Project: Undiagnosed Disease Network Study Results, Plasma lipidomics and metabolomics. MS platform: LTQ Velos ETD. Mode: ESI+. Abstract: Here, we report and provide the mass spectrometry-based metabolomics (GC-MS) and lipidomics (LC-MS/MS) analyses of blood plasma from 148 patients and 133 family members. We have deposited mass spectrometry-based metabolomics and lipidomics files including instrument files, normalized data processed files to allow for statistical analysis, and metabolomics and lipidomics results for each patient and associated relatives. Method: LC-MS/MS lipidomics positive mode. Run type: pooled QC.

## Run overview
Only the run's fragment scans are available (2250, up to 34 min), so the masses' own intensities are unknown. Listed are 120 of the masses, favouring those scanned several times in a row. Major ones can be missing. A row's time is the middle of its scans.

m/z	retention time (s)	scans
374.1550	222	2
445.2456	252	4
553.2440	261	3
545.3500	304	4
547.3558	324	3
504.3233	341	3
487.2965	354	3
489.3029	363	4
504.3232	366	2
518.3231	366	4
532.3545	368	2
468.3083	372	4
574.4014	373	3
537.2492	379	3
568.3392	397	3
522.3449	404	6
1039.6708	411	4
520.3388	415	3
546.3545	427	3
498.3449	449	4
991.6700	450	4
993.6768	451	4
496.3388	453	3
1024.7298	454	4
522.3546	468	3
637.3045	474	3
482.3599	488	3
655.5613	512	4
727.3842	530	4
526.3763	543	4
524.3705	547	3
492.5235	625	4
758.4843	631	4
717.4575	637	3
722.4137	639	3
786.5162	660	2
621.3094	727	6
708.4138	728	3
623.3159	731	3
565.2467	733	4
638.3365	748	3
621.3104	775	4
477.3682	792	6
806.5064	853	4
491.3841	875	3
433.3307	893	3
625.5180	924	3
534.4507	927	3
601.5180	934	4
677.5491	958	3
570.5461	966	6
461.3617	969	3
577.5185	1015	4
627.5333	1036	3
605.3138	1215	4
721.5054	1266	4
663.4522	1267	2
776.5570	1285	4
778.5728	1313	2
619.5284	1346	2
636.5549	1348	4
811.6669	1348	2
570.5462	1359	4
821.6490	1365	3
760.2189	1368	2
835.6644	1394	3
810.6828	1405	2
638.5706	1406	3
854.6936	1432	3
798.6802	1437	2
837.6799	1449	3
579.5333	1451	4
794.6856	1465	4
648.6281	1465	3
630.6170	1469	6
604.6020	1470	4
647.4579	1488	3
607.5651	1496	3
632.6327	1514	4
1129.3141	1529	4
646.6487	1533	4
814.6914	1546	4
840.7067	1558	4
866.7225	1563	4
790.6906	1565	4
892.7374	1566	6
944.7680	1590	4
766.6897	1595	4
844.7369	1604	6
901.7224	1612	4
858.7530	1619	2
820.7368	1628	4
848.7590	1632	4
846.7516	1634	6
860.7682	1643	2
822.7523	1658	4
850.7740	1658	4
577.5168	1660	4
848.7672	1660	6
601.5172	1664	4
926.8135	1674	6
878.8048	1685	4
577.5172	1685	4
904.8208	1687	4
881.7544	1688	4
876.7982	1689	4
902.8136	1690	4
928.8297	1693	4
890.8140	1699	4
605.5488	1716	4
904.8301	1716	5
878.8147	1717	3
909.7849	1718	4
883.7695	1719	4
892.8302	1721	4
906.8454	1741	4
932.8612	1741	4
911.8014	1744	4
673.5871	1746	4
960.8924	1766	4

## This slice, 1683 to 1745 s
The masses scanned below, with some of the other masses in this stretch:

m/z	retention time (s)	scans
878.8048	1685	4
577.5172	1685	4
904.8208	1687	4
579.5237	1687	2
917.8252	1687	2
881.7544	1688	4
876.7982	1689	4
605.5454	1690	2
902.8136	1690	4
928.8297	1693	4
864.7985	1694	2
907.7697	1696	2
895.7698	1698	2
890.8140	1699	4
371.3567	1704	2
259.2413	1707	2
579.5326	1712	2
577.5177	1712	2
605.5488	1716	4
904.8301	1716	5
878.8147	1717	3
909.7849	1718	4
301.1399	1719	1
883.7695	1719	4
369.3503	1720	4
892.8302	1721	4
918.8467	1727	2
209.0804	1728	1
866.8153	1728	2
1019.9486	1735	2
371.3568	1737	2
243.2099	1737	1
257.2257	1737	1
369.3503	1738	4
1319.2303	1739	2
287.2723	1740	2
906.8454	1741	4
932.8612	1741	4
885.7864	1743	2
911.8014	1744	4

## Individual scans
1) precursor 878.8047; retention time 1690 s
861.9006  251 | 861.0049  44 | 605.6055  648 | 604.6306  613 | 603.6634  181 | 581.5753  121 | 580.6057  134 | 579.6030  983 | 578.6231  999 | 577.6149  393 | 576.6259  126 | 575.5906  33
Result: Tentative composition C55H106NO6+. What was isolated is the M+2 isotope of that ion.

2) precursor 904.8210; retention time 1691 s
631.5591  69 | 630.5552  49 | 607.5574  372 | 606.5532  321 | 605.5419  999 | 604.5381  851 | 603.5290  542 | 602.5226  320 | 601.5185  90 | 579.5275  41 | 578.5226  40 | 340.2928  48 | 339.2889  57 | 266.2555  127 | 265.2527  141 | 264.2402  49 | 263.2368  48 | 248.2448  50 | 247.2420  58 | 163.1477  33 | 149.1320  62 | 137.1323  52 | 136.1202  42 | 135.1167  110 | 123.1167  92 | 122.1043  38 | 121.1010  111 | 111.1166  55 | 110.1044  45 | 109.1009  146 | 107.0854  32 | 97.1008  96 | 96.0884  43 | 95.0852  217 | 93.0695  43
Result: Ion formula C57H108NO6+; adduct and structure open. What was isolated is the M+2 isotope of that ion.

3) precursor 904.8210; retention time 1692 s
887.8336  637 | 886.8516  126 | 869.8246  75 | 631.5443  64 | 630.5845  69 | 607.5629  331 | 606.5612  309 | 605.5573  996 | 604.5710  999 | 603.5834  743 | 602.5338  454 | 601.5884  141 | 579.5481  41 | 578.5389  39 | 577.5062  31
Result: Tentative composition C57H108NO6+. What was isolated is the M+2 isotope of that ion.

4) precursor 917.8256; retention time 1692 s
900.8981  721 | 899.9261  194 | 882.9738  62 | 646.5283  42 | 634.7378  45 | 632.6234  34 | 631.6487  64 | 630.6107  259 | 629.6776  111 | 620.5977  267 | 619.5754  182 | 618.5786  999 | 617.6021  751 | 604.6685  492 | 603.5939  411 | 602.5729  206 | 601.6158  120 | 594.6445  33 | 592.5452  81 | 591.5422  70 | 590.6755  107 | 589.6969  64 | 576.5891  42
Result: Tentative composition C57H109N2O6+. Another ion of the same compound would help confirm this.

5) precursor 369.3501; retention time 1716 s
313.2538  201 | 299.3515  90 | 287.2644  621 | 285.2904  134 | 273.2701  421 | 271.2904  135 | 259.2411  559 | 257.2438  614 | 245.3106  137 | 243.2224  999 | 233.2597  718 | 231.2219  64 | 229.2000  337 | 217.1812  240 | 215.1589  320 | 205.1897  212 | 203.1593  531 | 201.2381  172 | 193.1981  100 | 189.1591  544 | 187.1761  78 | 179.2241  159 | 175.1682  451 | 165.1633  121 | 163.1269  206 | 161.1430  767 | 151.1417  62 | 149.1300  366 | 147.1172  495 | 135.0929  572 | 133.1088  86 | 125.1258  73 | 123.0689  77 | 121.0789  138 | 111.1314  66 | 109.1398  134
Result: Ion formula C27H45+; adduct and structure open. This scan alone may not settle the call. Some main peaks are unassigned, so the spectrum may be mixed.

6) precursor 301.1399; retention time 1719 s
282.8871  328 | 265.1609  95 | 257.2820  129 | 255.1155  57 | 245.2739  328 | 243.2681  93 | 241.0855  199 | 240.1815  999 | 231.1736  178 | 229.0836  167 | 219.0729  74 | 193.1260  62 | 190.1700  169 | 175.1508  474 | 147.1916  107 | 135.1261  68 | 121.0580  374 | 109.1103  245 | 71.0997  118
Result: Tentative composition C16H22NaO4+. This scan alone may not settle the call.

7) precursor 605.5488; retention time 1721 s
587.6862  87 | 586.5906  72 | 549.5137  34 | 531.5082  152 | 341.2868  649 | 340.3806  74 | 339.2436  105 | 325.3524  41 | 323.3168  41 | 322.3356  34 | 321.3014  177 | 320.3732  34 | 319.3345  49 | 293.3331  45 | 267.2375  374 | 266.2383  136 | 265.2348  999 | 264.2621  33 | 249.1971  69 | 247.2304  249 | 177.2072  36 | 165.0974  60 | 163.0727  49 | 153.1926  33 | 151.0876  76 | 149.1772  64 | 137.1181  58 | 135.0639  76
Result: Ion formula C39H73O4+; adduct and structure open. This scan alone may not settle the call.

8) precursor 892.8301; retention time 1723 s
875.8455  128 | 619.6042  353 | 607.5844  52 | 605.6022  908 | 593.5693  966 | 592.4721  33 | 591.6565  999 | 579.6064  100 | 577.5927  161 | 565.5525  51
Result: Ion formula C56H110NO6+; adduct and structure open. This scan alone may not settle the call.

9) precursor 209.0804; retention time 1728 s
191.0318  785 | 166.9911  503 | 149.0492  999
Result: Ion formula C11H13O4+; adduct and structure open. This scan alone may not settle the call. Some main peaks are unassigned, so the spectrum may be mixed.

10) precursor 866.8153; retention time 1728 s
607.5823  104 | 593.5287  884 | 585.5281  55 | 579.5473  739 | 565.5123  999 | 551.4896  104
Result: Ion formula C54H108NO6+; adduct and structure open. Some main peaks are unassigned, so the spectrum may be mixed.

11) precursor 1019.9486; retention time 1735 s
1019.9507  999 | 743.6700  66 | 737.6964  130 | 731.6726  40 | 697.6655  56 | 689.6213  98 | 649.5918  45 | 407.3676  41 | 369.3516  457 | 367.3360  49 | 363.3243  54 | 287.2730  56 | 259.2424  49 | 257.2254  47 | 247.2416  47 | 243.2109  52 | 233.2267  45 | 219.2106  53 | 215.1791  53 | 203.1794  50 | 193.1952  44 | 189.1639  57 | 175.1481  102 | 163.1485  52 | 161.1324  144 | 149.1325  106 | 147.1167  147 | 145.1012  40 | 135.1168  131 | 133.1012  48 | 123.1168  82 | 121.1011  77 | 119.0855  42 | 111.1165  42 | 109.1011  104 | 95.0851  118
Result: Likely formula C72H122O2 ([M+H]+, ion C72H123O2+). This scan alone may not settle the call.
Structure candidates for C72H122O2 [M+H]+, most likely first: CC(C)CCCC(C)C1CCC2C3CC=C4CC(CCCCCCCCC=CCCCCCCCC(=O)OC5CCC6(C)C(=CCC7C6CCC6(C)C(C(C)CCCC(C)C)CCC76)C5)CCC4(C)C3CCC12C: 0.25; other: 0.75
Assigned peaks: 95.0851: C7H11+; 109.1011: C8H13+; 111.1165: C8H15+; 119.0855: C9H11+; 121.1011: C9H13+; 123.1168: C9H15+; 133.1012: C10H13+; 135.1168: C10H15+; 145.1012: C11H13+; 147.1167: C11H15+; 149.1325: C11H17+; 161.1324: C12H17+; 163.1485: C12H19+; 175.1481: C13H19+; 189.1639: C14H21+; 193.1952: C14H25+; 203.1794: C15H23+; 215.1791: C16H23+; 219.2106: C16H27+; 233.2267: C17H29+; 243.2109: C18H27+; 247.2416: C18H31+; 257.2254: C19H29+; 259.2424: C19H31+; 287.2730: C21H35+; 363.3243: C24H43O2+; 367.3360: C27H43+; 369.3516: C27H45+; 407.3676: C30H47+; 649.5918: C45H77O2+; 689.6213: C48H81O2+; 697.6655: C51H85+; 731.6726: C51H87O2+; 737.6964: C54H89+; 743.6700: C52H87O2+; 1019.9507: precursor

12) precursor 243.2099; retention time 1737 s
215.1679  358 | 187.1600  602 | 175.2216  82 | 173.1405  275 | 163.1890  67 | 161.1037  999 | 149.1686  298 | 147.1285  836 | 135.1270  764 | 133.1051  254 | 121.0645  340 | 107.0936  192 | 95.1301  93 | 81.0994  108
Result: Ion formula C18H27+; adduct and structure open. This scan alone may not settle the call. Some main peaks are unassigned, so the spectrum may be mixed.

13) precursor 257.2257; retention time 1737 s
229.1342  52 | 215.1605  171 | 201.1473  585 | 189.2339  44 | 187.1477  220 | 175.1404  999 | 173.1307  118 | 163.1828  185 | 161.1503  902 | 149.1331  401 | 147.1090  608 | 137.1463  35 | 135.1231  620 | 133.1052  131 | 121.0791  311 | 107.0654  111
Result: Ion formula C19H29+; adduct and structure open. This scan alone may not settle the call. Some main peaks are unassigned, so the spectrum may be mixed.

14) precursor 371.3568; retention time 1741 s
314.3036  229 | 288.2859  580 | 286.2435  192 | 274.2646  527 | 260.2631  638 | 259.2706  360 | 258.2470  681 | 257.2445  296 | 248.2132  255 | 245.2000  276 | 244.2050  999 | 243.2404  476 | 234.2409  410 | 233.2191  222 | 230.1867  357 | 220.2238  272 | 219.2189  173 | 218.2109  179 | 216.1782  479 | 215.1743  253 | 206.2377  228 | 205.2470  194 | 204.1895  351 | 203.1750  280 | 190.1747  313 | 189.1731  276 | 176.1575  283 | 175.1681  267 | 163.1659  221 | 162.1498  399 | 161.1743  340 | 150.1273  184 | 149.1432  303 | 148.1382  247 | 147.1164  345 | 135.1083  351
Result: Fragments with one fitting formula: 150.1273 C10H16N+, 147.1164 C11H15+. Formula: undetermined. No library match.

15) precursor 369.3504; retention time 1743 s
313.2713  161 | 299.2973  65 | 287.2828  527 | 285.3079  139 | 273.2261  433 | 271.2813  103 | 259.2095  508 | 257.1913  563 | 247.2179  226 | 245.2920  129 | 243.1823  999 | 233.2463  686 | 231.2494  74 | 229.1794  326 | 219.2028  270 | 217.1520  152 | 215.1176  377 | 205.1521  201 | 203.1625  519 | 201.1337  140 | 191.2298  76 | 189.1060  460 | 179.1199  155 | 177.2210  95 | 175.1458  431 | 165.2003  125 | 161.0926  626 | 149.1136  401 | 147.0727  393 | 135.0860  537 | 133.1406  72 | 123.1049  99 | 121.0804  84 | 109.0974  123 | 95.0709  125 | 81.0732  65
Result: Tentative composition C27H45+. This scan alone may not settle the call. Some main peaks are unassigned, so the spectrum may be mixed.

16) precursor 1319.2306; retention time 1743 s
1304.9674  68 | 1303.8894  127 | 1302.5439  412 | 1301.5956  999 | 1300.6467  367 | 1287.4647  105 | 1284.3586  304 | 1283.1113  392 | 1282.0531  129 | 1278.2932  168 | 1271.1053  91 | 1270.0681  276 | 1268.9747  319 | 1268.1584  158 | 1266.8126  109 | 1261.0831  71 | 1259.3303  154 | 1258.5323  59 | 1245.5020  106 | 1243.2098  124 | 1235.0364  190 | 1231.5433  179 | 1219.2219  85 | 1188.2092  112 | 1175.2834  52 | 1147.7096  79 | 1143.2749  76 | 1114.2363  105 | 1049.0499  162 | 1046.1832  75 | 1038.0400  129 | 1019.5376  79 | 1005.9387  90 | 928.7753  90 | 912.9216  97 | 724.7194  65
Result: Ion formula C90H160NO4+; adduct and structure open. Another ion of the same compound would help confirm this.

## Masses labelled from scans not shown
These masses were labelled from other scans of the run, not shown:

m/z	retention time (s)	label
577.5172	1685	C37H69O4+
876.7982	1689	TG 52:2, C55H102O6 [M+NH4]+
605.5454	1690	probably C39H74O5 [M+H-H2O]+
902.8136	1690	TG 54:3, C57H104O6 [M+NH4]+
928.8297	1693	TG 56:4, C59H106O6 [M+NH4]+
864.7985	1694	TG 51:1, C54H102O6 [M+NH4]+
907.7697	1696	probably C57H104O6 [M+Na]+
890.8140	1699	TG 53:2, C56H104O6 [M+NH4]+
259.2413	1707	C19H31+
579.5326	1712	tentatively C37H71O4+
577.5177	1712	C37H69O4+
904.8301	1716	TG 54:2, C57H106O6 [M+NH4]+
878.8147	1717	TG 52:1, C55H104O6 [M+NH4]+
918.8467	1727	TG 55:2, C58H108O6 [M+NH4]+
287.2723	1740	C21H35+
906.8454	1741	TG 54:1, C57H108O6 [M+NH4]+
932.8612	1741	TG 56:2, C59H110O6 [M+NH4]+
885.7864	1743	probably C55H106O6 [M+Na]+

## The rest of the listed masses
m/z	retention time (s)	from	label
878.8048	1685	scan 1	perhaps an isotope peak of C55H106NO6+
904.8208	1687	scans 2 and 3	perhaps an isotope peak of C57H108NO6+
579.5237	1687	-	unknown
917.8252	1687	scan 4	tentatively C57H109N2O6+
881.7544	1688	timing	probably [M+Na]+ of the molecule that gives 876.7982 (TG 52:2)
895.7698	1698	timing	probably [M+Na]+ of the molecule that gives 890.8140 (TG 53:2)
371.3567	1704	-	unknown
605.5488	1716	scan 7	probably C39H73O4+
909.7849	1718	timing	probably [M+Na]+ of the molecule that gives 904.8301 (TG 54:2)
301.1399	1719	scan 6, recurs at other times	tentatively C16H22NaO4+ (perhaps background, or a peak's tail)
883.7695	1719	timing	probably [M+Na]+ of the molecule that gives 878.8147 (TG 52:1)
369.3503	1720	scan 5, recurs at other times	probably C27H45+ (the spectrum may be mixed) (perhaps background, or a peak's tail)
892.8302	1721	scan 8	probably C56H110NO6+
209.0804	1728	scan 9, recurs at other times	probably C11H13O4+ (the spectrum may be mixed) (perhaps background, or a peak's tail)
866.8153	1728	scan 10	probably C54H108NO6+ (the spectrum may be mixed)
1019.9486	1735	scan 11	probably C72H122O2 [M+H]+
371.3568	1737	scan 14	unknown
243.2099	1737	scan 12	probably C18H27+ (the spectrum may be mixed)
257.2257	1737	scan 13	probably C19H29+ (the spectrum may be mixed)
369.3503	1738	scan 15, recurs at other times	tentatively C27H45+ (the spectrum may be mixed) (perhaps background, or a peak's tail)
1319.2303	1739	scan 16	probably C90H160NO4+
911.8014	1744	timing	probably [M+Na]+ of the molecule that gives 906.8454 (TG 54:1)

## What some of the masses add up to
- At 1689 s, 2 masses probably come from one molecule, TG 52:2 (C55H102O6): 876.7982 [M+NH4]+ and 881.7544 [M+Na]+.
- At 1699 s, 2 masses probably come from one molecule, TG 53:2 (C56H104O6): 890.8140 [M+NH4]+ and 895.7698 [M+Na]+.
- At 1716 s, 2 masses probably come from one molecule, TG 54:2 (C57H106O6): 904.8301 [M+NH4]+ and 909.7849 [M+Na]+.
- At 1717 s, 2 masses probably come from one molecule, TG 52:1 (C55H104O6): 878.8147 [M+NH4]+ and 883.7695 [M+Na]+.
- At 1741 s, 2 masses probably come from one molecule, TG 54:1 (C57H108O6): 906.8454 [M+NH4]+ and 911.8014 [M+Na]+.